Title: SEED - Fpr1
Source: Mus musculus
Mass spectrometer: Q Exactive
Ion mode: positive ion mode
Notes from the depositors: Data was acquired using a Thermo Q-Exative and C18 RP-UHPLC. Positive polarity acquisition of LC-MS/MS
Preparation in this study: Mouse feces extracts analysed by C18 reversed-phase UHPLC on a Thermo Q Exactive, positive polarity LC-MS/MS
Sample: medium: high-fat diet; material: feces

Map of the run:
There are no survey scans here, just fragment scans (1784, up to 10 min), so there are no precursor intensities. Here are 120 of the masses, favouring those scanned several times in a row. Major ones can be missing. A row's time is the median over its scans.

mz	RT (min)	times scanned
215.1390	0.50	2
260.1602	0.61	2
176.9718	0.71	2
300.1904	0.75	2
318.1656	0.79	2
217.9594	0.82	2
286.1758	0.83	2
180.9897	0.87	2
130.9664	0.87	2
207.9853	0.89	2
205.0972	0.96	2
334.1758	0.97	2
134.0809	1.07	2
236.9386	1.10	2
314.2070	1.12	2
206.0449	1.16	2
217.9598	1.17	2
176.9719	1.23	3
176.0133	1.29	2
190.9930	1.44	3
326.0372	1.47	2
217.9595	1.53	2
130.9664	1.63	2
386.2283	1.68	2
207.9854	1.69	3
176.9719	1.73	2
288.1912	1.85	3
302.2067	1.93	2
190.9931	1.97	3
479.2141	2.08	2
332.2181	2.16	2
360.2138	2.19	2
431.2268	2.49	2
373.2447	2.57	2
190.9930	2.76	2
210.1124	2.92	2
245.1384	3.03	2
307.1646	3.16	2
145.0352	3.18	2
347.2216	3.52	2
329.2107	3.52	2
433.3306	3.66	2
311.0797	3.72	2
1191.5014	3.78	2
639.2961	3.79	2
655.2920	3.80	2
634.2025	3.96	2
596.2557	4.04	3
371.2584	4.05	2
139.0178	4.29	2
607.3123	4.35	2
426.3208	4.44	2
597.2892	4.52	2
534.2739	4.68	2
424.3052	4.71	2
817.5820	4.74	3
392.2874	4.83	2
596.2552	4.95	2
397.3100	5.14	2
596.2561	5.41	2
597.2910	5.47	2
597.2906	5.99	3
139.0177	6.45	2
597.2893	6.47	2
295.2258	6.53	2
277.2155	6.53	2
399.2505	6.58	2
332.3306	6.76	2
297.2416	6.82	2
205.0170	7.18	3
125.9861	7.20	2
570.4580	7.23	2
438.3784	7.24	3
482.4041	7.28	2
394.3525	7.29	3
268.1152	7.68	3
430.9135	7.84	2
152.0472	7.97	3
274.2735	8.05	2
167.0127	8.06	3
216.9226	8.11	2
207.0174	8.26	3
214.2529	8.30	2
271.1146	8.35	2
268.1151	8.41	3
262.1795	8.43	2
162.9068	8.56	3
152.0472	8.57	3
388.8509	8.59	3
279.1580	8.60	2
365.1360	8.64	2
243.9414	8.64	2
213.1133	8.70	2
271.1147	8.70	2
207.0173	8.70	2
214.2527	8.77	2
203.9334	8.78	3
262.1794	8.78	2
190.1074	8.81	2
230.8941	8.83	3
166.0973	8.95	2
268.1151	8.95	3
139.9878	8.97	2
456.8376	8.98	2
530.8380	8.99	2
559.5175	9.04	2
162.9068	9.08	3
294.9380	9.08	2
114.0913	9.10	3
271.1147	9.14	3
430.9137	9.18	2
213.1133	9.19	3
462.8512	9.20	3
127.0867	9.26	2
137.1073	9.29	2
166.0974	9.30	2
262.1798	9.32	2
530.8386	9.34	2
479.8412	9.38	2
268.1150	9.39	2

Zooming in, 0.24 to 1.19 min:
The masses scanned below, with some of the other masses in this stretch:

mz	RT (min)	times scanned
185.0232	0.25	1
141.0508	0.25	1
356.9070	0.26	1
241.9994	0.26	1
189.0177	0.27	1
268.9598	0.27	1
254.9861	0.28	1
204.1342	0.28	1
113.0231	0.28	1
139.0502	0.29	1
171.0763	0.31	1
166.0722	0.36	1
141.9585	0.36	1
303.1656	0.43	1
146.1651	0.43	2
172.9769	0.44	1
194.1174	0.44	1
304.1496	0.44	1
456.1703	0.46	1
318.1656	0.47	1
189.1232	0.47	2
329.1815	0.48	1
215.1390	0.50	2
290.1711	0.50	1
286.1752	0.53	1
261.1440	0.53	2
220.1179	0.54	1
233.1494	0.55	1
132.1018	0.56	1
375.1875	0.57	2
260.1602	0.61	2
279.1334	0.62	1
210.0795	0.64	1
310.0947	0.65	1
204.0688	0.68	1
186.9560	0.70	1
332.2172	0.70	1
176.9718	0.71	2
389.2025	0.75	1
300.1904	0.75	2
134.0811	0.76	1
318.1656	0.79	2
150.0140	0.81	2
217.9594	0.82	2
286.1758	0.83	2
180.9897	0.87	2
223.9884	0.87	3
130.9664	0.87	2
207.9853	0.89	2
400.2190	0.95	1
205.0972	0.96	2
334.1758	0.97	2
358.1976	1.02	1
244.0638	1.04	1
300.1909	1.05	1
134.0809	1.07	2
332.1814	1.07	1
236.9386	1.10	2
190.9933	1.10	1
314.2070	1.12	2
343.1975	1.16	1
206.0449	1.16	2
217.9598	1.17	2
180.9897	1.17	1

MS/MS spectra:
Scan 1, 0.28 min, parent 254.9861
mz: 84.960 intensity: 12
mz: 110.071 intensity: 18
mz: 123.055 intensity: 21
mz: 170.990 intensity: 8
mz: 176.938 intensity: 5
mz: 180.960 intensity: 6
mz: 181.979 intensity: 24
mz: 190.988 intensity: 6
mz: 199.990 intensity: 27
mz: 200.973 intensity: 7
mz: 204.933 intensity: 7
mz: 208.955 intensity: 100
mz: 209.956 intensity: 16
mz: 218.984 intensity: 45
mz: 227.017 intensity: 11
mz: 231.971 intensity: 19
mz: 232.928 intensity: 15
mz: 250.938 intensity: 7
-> Reads as inorganic or metal-containing ion. Estimated probability 0.80.

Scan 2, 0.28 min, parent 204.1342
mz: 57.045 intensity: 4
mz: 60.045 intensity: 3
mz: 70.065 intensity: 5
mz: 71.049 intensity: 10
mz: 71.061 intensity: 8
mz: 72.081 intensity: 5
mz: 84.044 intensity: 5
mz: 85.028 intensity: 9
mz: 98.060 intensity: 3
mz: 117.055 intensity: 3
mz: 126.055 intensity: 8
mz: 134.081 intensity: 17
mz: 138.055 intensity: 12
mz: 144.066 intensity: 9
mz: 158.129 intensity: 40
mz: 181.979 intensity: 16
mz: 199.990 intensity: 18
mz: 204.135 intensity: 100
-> Likely formula C8H17N3O3 ([M+H]+, ion C8H18N3O3+). Estimated probability 0.94.
Chance of each structure for C8H17N3O3 [M+H]+:
CN=C(NC)NCCCC(O)C(=O)O (in silico), p=0.20
other, p=0.80
Peak assignments:
57.045 C2H5N2+
60.045 C2H6NO+
70.065 C4H8N+
71.049 C4H7O+
71.061 C3H7N2+
72.081 C4H10N+
84.044 C4H6NO+
85.028 C4H5O2+
98.060 C5H8NO+
117.055 C5H9O3+
126.055 C6H8NO2+
134.081 C5H12NO3+
144.066 C6H10NO3+
158.129 C7H16N3O+
204.135 C8H18N3O3+ precursor

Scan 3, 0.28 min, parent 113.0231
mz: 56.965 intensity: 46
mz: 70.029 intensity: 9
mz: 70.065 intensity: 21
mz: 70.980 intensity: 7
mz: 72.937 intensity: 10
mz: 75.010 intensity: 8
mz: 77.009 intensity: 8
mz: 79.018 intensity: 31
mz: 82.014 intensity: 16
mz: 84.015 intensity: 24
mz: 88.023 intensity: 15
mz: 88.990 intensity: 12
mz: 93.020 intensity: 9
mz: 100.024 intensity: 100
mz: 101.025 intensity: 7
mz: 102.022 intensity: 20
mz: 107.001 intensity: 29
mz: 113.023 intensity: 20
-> Small ions: 79.018 C5H3O+.

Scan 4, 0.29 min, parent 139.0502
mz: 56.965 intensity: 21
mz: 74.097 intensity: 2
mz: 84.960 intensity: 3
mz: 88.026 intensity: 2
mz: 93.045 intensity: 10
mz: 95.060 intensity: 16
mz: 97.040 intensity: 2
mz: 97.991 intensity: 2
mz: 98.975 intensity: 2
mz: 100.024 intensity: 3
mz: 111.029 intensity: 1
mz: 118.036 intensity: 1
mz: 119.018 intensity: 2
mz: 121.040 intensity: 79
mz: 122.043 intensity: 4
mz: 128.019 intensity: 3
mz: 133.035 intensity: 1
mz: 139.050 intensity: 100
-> Likely Urocanic acid, O=C(O)C=Cc1cnc[nH]1 (C6H6N2O2, [M+H]+). Estimated probability 0.75. Class: Azoles. This scan alone may not settle the call.
Chance of each structure for C6H6N2O2 [M+H]+:
Urocanic acid, O=C(O)C=Cc1cnc[nH]1, p=0.75
other, p=0.25
Peak assignments:
93.045 C5H5N2+
95.060 C5H7N2+
121.040 C6H5N2O+
139.050 C6H7N2O2+ precursor

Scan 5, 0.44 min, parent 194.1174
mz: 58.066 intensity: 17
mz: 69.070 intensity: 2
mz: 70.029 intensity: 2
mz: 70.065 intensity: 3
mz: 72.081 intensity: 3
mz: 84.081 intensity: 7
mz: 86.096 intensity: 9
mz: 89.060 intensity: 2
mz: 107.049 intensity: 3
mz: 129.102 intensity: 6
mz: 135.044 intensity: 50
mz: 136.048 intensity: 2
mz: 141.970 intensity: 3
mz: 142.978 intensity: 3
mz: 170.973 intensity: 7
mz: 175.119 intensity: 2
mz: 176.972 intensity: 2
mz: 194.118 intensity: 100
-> Likely formula C11H15NO2 ([M+H]+, ion C11H16NO2+). Estimated probability 0.90.
Peak assignments:
58.066 C3H8N+
70.065 C4H8N+
72.081 C4H10N+
84.081 C5H10N+
86.096 C5H12N+
107.049 C7H7O+
135.044 C8H7O2+
194.118 C11H16NO2+ precursor

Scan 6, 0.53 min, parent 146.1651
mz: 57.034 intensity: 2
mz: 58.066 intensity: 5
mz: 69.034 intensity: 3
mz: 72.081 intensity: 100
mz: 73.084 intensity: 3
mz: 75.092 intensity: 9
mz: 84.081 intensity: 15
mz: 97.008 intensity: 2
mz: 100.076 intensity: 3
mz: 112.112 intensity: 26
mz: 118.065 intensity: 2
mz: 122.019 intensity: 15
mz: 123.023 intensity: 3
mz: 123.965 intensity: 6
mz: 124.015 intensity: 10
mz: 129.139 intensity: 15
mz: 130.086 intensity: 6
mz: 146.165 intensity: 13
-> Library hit: spermidine; C7H19N3; [M+H]+; NCCCCNCCCN. No standard was run, so an isomer is possible. Belongs to Organic nitrogen compounds / Organonitrogen compounds.
Peak assignments:
58.066 C3H8N+
72.081 C4H10N+ from *CCCCN
75.092 C3H11N2+
129.139 C7H17N2+
146.165 C7H20N3+ precursor

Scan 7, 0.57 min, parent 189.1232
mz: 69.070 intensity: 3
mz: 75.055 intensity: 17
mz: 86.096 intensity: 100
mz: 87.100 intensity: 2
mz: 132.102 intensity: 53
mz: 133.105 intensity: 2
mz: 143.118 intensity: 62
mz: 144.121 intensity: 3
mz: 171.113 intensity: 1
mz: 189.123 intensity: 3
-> Likely formula C8H16N2O3 ([M+H]+, ion C8H17N2O3+). Estimated probability 0.98. Class: Carboxylic acids and derivatives.
Chance of each structure for C8H16N2O3 [M+H]+:
Gly-Ile, CCC(C)C(NC(=O)CN)C(=O)O, p=0.16
Gly-Leu, CC(C)CC(NC(=O)CN)C(=O)O, p=0.12
other, p=0.72
Peak assignments:
75.055 C2H7N2O+
86.096 C5H12N+
132.102 C6H14NO2+
143.118 C7H15N2O+
189.123 C8H17N2O3+ precursor

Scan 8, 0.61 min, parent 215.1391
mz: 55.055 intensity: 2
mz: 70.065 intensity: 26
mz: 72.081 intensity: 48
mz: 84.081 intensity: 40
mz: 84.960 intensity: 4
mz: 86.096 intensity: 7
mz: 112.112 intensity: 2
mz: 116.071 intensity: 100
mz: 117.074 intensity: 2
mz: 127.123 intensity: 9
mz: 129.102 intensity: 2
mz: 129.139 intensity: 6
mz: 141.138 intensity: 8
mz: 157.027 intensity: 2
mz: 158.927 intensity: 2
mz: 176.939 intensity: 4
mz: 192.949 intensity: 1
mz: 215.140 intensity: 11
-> [M+H]+ of C10H18N2O3. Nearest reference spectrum Valylproline, CC(C)C(N)C(=O)N1CCCC1C(=O)O; the fit is partial, so an isomer is as likely. Compound class: Organic acids and derivatives / Carboxylic acids and derivatives.
Peak assignments:
55.055 C4H7+
70.065 C4H8N+
72.081 C4H10N+
84.081 C5H10N+
86.096 C5H12N+
116.071 C5H10NO2+
129.102 C6H13N2O+
215.140 C10H19N2O3+ precursor

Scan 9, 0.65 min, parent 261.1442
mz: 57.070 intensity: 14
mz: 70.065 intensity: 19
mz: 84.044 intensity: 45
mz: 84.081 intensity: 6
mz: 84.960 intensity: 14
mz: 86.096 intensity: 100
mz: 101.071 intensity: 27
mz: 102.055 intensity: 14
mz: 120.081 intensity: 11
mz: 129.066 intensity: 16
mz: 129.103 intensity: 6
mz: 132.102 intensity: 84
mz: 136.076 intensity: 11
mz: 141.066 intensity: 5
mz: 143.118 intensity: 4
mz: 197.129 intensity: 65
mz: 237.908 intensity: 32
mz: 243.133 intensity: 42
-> Likely formula C11H20N2O5 ([M+H]+, ion C11H21N2O5+). Estimated probability 0.97. Class: Carboxylic acids and derivatives.
Chance of each structure for C11H20N2O5 [M+H]+:
Glu-Leu, CC(C)CC(NC(=O)C(N)CCC(=O)O)C(=O)O, p=0.19
glutamylisoleucine, CCC(C)C(NC(=O)C(N)CCC(=O)O)C(=O)O, p=0.10
other, p=0.71
Peak assignments:
57.070 C4H9+
70.065 C4H8N+
84.044 C4H6NO+
84.081 C5H10N+
86.096 C5H12N+
101.071 C4H9N2O+
102.055 C4H8NO2+
120.081 C8H10N+
129.066 C5H9N2O2+
129.103 C6H13N2O+
132.102 C6H14NO2+
136.076 C8H10NO+
141.066 C6H9N2O2+
143.118 C7H15N2O+
197.129 C10H17N2O2+
243.133 C11H19N2O4+

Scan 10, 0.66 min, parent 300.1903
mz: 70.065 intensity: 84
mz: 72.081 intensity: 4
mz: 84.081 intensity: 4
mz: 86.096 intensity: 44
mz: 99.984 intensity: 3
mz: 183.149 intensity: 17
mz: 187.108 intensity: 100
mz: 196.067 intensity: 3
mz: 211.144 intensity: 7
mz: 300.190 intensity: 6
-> Likely formula C14H25N3O4 ([M+H]+, ion C14H26N3O4+). Estimated probability 1.00. Class: Carboxylic acids and derivatives.
Chance of each structure for C14H25N3O4 [M+H]+:
Ile-Pro-Ala, CCC(C)C(N)C(=O)N1CCCC1C(=O)NC(C)C(=O)O, p=0.16
Leu-Pro-Ala, CC(C)CC(N)C(=O)N1CCCC1C(=O)NC(C)C(=O)O, p=0.11
other, p=0.73
Peak assignments:
70.065 C4H8N+
72.081 C4H10N+
84.081 C5H10N+
86.096 C5H12N+
183.149 C10H19N2O+
187.108 C8H15N2O3+
211.144 C11H19N2O2+
300.190 C14H26N3O4+ precursor

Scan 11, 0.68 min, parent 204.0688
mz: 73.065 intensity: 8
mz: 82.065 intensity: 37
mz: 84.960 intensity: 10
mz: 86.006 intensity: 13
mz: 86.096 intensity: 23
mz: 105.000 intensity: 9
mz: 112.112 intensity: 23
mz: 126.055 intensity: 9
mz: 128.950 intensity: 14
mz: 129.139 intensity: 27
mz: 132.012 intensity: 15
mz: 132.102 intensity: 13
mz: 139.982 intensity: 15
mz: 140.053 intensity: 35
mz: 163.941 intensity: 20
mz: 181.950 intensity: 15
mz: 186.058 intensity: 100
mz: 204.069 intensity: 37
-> Likely formula C8H13NO3S ([M+H]+, ion C8H14NO3S+). Estimated probability 0.84. Class: Carboxylic acids and derivatives.
Peak assignments:
73.065 C4H9O+
82.065 C5H8N+
86.006 C3H4NS+
86.096 C5H12N+
105.000 C3H5O2S+
112.112 C7H14N+
126.055 C6H8NO2+
132.012 C4H6NO2S+
132.102 C6H14NO2+
140.053 C7H10NS+
186.058 C8H12NO2S+
204.069 C8H14NO3S+ precursor

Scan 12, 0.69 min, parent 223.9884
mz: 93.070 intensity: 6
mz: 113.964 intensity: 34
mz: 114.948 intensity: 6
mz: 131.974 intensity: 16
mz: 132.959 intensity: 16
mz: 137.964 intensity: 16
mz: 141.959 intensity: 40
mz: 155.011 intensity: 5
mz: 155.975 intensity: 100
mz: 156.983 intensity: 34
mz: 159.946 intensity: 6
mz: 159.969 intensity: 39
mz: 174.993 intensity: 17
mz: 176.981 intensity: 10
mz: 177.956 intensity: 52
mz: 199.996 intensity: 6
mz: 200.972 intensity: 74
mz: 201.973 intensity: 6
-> Reads as inorganic or metal-containing ion. Estimated probability 0.80.

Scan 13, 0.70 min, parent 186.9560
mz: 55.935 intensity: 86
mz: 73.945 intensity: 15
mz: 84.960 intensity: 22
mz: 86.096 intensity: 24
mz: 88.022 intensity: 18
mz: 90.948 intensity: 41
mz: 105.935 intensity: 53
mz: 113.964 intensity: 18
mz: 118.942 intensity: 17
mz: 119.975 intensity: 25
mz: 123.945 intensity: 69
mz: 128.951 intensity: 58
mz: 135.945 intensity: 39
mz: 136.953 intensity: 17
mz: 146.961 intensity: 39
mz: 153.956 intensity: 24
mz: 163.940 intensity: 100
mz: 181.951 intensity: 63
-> Reads as inorganic or metal-containing ion. Estimated probability 0.80.

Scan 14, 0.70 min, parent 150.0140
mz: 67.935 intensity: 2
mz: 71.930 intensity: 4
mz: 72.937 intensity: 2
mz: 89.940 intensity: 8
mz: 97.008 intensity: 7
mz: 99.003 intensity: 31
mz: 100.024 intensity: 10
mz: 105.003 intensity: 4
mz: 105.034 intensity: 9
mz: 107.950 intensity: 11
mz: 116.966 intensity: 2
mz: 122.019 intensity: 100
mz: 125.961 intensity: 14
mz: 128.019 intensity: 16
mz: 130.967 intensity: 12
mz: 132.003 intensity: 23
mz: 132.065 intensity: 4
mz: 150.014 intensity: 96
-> Precursor loses H2O to 132.003, CO to 122.019.

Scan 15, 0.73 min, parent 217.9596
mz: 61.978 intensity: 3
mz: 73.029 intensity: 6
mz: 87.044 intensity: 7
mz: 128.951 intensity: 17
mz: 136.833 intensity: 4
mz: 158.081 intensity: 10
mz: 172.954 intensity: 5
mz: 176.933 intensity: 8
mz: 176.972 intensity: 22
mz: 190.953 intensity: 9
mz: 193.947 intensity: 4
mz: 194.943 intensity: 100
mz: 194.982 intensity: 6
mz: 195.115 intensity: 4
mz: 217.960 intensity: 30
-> Reads as inorganic or metal-containing ion. Estimated probability 0.80.

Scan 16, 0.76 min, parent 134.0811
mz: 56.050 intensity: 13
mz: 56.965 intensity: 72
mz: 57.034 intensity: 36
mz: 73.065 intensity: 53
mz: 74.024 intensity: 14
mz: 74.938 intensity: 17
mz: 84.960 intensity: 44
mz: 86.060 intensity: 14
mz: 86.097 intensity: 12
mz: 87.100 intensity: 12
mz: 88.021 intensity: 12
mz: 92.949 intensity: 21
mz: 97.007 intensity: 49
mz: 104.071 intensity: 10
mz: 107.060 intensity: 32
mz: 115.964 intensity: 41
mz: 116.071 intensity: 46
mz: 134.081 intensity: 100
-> Tentative composition C5H12NO3+.

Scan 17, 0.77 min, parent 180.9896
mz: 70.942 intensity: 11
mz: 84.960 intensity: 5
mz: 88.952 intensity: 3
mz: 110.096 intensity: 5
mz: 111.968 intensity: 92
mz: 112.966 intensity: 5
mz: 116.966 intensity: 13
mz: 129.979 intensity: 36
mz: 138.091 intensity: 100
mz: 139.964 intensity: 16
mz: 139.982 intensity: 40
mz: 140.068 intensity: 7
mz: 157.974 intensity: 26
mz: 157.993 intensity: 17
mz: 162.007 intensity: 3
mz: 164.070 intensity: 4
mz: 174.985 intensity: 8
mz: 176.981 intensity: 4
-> Reads as inorganic or metal-containing ion. Estimated probability 0.80.

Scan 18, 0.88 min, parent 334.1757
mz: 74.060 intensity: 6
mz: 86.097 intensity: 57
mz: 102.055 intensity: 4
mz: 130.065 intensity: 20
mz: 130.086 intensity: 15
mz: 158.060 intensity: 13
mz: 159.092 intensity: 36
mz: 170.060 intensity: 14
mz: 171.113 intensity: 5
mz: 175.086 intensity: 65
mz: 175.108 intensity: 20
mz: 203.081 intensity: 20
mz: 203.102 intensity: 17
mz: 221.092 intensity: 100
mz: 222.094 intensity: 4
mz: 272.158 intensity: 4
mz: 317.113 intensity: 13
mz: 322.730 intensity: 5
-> Likely formula C17H23N3O4 ([M+H]+, ion C17H24N3O4+). Estimated probability 0.94.
Chance of each structure for C17H23N3O4 [M+H]+:
CC(C)CC(N)C(=O)NC(CC1C(=O)Nc2ccccc21)C(=O)O (in silico), p=0.11
other, p=0.89
Peak assignments:
74.060 C3H8NO+
86.097 C5H12N+
102.055 C4H8NO2+
130.065 C9H8N+
130.086 C6H12NO2+
158.060 C10H8NO+
159.092 C10H11N2+
170.060 C11H8NO+
171.113 C8H15N2O2+
175.086 C10H11N2O+
175.108 C7H15N2O3+
203.081 C11H11N2O2+
203.102 C8H15N2O4+
221.092 C11H13N2O3+

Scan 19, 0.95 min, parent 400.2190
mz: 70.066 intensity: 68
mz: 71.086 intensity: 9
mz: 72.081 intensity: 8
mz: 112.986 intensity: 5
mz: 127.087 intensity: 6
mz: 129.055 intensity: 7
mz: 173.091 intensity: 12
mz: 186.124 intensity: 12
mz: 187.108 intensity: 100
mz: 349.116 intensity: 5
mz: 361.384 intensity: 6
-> Likely formula C17H29N5O6 ([M+H]+, ion C17H30N5O6+). Estimated probability 0.96.
Chance of each structure for C17H29N5O6 [M+H]+:
CC(NC(=O)C1CCCN1C(=O)C(NC(=O)C(N)CC(N)=O)C(C)C)C(=O)O (in silico), p=0.18
other, p=0.82
Peak assignments:
70.066 C4H8N+
71.086 C5H11+
72.081 C4H10N+
112.986 C4HO4+
127.087 C6H11N2O+
129.055 C6H9O3+
186.124 C8H16N3O2+
187.108 C8H15N2O3+

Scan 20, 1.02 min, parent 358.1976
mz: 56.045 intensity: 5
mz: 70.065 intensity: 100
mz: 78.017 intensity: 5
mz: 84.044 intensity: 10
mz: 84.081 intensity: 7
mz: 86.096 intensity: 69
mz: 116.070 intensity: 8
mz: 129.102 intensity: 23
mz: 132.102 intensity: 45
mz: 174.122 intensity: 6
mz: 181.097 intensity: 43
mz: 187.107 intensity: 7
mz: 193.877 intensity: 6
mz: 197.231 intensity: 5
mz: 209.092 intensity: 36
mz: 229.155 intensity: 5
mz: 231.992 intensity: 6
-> Likely formula C16H27N3O6 ([M+H]+, ion C16H28N3O6+). Estimated probability 0.98.
Chance of each structure for C16H27N3O6 [M+H]+:
Glu-Pro-Ile, CCC(C)C(NC(=O)C1CCCN1C(=O)C(N)CCC(=O)O)C(=O)O, p=0.15
Glu-Pro-Leu, CC(C)CC(NC(=O)C1CCCN1C(=O)C(N)CCC(=O)O)C(=O)O, p=0.08
Glu-Ile-Pro, CCC(C)C(NC(=O)C(N)CCC(=O)O)C(=O)N1CCCC1C(=O)O, p=0.06
other, p=0.71
Peak assignments:
70.065 C4H8N+
84.044 C4H6NO+
84.081 C5H10N+
86.096 C5H12N+
116.070 C5H10NO2+
129.102 C6H13N2O+
132.102 C6H14NO2+
181.097 C9H13N2O2+
187.107 C8H15N2O3+
209.092 C10H13N2O3+
229.155 C11H21N2O3+

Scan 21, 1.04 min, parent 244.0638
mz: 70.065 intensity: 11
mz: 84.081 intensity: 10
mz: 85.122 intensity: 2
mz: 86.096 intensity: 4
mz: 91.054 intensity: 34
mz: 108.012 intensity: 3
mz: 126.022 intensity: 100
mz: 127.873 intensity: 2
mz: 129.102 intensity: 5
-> Tentatively phenylacetyltaurine, O=C(Cc1ccccc1)NCCS(=O)(=O)O (C10H13NO4S, [M+H]+). Estimated probability 0.67.
Chance of each structure for C10H13NO4S [M+H]+:
phenylacetyltaurine, O=C(Cc1ccccc1)NCCS(=O)(=O)O, p=0.67
other, p=0.33
Peak assignments:
70.065 C4H8N+
84.081 C5H10N+
91.054 C7H7+
126.022 C2H8NO3S+

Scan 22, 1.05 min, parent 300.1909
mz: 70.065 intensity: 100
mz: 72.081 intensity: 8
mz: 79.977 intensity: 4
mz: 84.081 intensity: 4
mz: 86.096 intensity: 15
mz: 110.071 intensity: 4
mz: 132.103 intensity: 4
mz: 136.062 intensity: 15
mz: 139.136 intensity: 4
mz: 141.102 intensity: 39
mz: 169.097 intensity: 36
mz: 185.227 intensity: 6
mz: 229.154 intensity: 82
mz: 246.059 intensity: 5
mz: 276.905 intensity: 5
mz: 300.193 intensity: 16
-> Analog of diprotin A (CCC(C)C(N)C(=O)N1CCCC1C(=O)NC(C(=O)O)C(C)CC); mass difference -42.0470, -C3H6. Formula C14H25N3O4, [M+H]+. Treat the relationship as a lead only.
Peak assignments:
70.065 C4H8N+
72.081 C4H10N+
84.081 C5H10N+
86.096 C5H12N+
132.103 C6H14NO2+
141.102 C7H13N2O+
169.097 C8H13N2O2+
229.154 C11H21N2O3+
300.193 C14H26N3O4+ precursor

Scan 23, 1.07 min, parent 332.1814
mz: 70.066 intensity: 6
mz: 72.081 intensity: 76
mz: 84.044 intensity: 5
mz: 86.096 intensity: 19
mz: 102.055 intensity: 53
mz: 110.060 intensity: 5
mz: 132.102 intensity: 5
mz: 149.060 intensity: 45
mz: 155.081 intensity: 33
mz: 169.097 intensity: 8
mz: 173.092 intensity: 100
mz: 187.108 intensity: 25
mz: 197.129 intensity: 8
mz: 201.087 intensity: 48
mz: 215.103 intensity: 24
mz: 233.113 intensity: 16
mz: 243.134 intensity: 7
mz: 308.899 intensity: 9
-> Likely formula C14H25N3O6 ([M+H]+, ion C14H26N3O6+). Estimated probability 0.98.
Peak assignments:
70.066 C4H8N+
72.081 C4H10N+
84.044 C4H6NO+
86.096 C5H12N+
102.055 C4H8NO2+
110.060 C6H8NO+
132.102 C6H14NO2+
149.060 C9H9O2+
155.081 C7H11N2O2+
169.097 C8H13N2O2+
173.092 C7H13N2O3+
187.108 C8H15N2O3+
197.129 C10H17N2O2+
201.087 C8H13N2O4+
215.103 C9H15N2O4+
233.113 C9H17N2O5+
243.134 C11H19N2O4+

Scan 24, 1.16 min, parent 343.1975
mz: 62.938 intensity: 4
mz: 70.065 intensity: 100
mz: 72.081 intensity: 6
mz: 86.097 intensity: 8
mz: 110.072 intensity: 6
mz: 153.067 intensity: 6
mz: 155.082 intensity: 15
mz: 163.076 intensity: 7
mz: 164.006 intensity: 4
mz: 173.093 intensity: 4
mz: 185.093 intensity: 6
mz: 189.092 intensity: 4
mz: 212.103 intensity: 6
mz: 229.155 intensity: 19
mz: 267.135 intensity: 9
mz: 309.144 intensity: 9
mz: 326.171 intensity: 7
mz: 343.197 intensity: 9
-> Likely formula C15H26N4O5 ([M+H]+, ion C15H27N4O5+). Estimated probability 0.94.
Peak assignments:
70.065 C4H8N+
72.081 C4H10N+
86.097 C5H12N+
110.072 C5H8N3+
153.067 C7H9N2O2+
155.082 C7H11N2O2+
163.076 C10H11O2+
185.093 C8H13N2O3+
189.092 C12H13O2+
212.103 C9H14N3O3+
229.155 C11H21N2O3+
267.135 C13H19N2O4+
326.171 C15H24N3O5+
343.197 C15H27N4O5+ precursor

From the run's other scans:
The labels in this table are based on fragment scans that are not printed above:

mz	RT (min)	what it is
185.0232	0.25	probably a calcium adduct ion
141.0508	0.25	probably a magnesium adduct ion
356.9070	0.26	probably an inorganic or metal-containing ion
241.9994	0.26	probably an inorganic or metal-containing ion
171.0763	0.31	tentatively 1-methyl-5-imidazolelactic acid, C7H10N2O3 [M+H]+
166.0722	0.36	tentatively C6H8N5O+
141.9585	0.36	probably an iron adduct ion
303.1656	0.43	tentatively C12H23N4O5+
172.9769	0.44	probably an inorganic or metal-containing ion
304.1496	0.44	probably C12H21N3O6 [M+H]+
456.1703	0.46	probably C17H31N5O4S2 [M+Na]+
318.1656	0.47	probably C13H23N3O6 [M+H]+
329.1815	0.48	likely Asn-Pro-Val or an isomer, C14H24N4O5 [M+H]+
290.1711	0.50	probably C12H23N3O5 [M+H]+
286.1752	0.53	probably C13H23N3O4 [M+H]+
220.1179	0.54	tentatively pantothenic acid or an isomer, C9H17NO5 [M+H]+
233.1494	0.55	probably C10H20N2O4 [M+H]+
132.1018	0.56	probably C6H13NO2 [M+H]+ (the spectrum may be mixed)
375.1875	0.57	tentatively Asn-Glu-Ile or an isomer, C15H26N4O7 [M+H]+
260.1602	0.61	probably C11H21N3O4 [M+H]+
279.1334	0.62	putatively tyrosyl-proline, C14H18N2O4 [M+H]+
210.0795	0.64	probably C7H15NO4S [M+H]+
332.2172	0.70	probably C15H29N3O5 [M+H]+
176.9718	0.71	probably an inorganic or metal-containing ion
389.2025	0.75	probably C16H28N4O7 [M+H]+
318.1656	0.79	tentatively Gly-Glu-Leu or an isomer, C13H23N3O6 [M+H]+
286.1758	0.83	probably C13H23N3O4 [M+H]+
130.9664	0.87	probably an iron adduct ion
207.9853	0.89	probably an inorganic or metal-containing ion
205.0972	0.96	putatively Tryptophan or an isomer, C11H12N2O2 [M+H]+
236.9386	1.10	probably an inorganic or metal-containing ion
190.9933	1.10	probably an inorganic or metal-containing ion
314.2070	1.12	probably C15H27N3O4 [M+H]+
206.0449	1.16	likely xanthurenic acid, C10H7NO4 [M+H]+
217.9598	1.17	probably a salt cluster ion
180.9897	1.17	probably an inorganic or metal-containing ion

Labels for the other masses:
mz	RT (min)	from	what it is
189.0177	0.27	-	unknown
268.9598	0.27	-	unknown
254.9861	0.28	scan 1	probably an inorganic or metal-containing ion
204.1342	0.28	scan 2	probably C8H17N3O3 [M+H]+
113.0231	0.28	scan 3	unknown
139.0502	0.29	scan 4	likely Urocanic acid, C6H6N2O2 [M+H]+
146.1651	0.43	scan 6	putatively spermidine, C7H19N3 [M+H]+
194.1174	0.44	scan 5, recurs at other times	probably C11H15NO2 [M+H]+ (perhaps background, or a peak's tail)
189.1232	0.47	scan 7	probably C8H16N2O3 [M+H]+
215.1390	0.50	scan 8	tentatively Valylproline or an isomer, C10H18N2O3 [M+H]+
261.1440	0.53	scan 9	probably C11H20N2O5 [M+H]+
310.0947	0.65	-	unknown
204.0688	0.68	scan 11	probably C8H13NO3S [M+H]+
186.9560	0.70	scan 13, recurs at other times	probably an inorganic or metal-containing ion (perhaps background, or a peak's tail)
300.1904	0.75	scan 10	probably C14H25N3O4 [M+H]+
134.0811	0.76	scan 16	tentatively C5H12NO3+
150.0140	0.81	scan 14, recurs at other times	unknown (perhaps background, or a peak's tail)
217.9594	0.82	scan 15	probably an inorganic or metal-containing ion
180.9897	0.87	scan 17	probably an inorganic or metal-containing ion
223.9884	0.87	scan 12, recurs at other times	probably an inorganic or metal-containing ion (perhaps background, or a peak's tail)
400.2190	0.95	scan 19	probably C17H29N5O6 [M+H]+
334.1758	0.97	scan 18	probably C17H23N3O4 [M+H]+
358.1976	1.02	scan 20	probably C16H27N3O6 [M+H]+
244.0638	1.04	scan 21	tentatively phenylacetyltaurine, C10H13NO4S [M+H]+
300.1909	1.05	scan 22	probably C14H25N3O4 [M+H]+
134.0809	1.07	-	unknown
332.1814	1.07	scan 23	probably C14H25N3O6 [M+H]+
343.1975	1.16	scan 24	probably C15H26N4O5 [M+H]+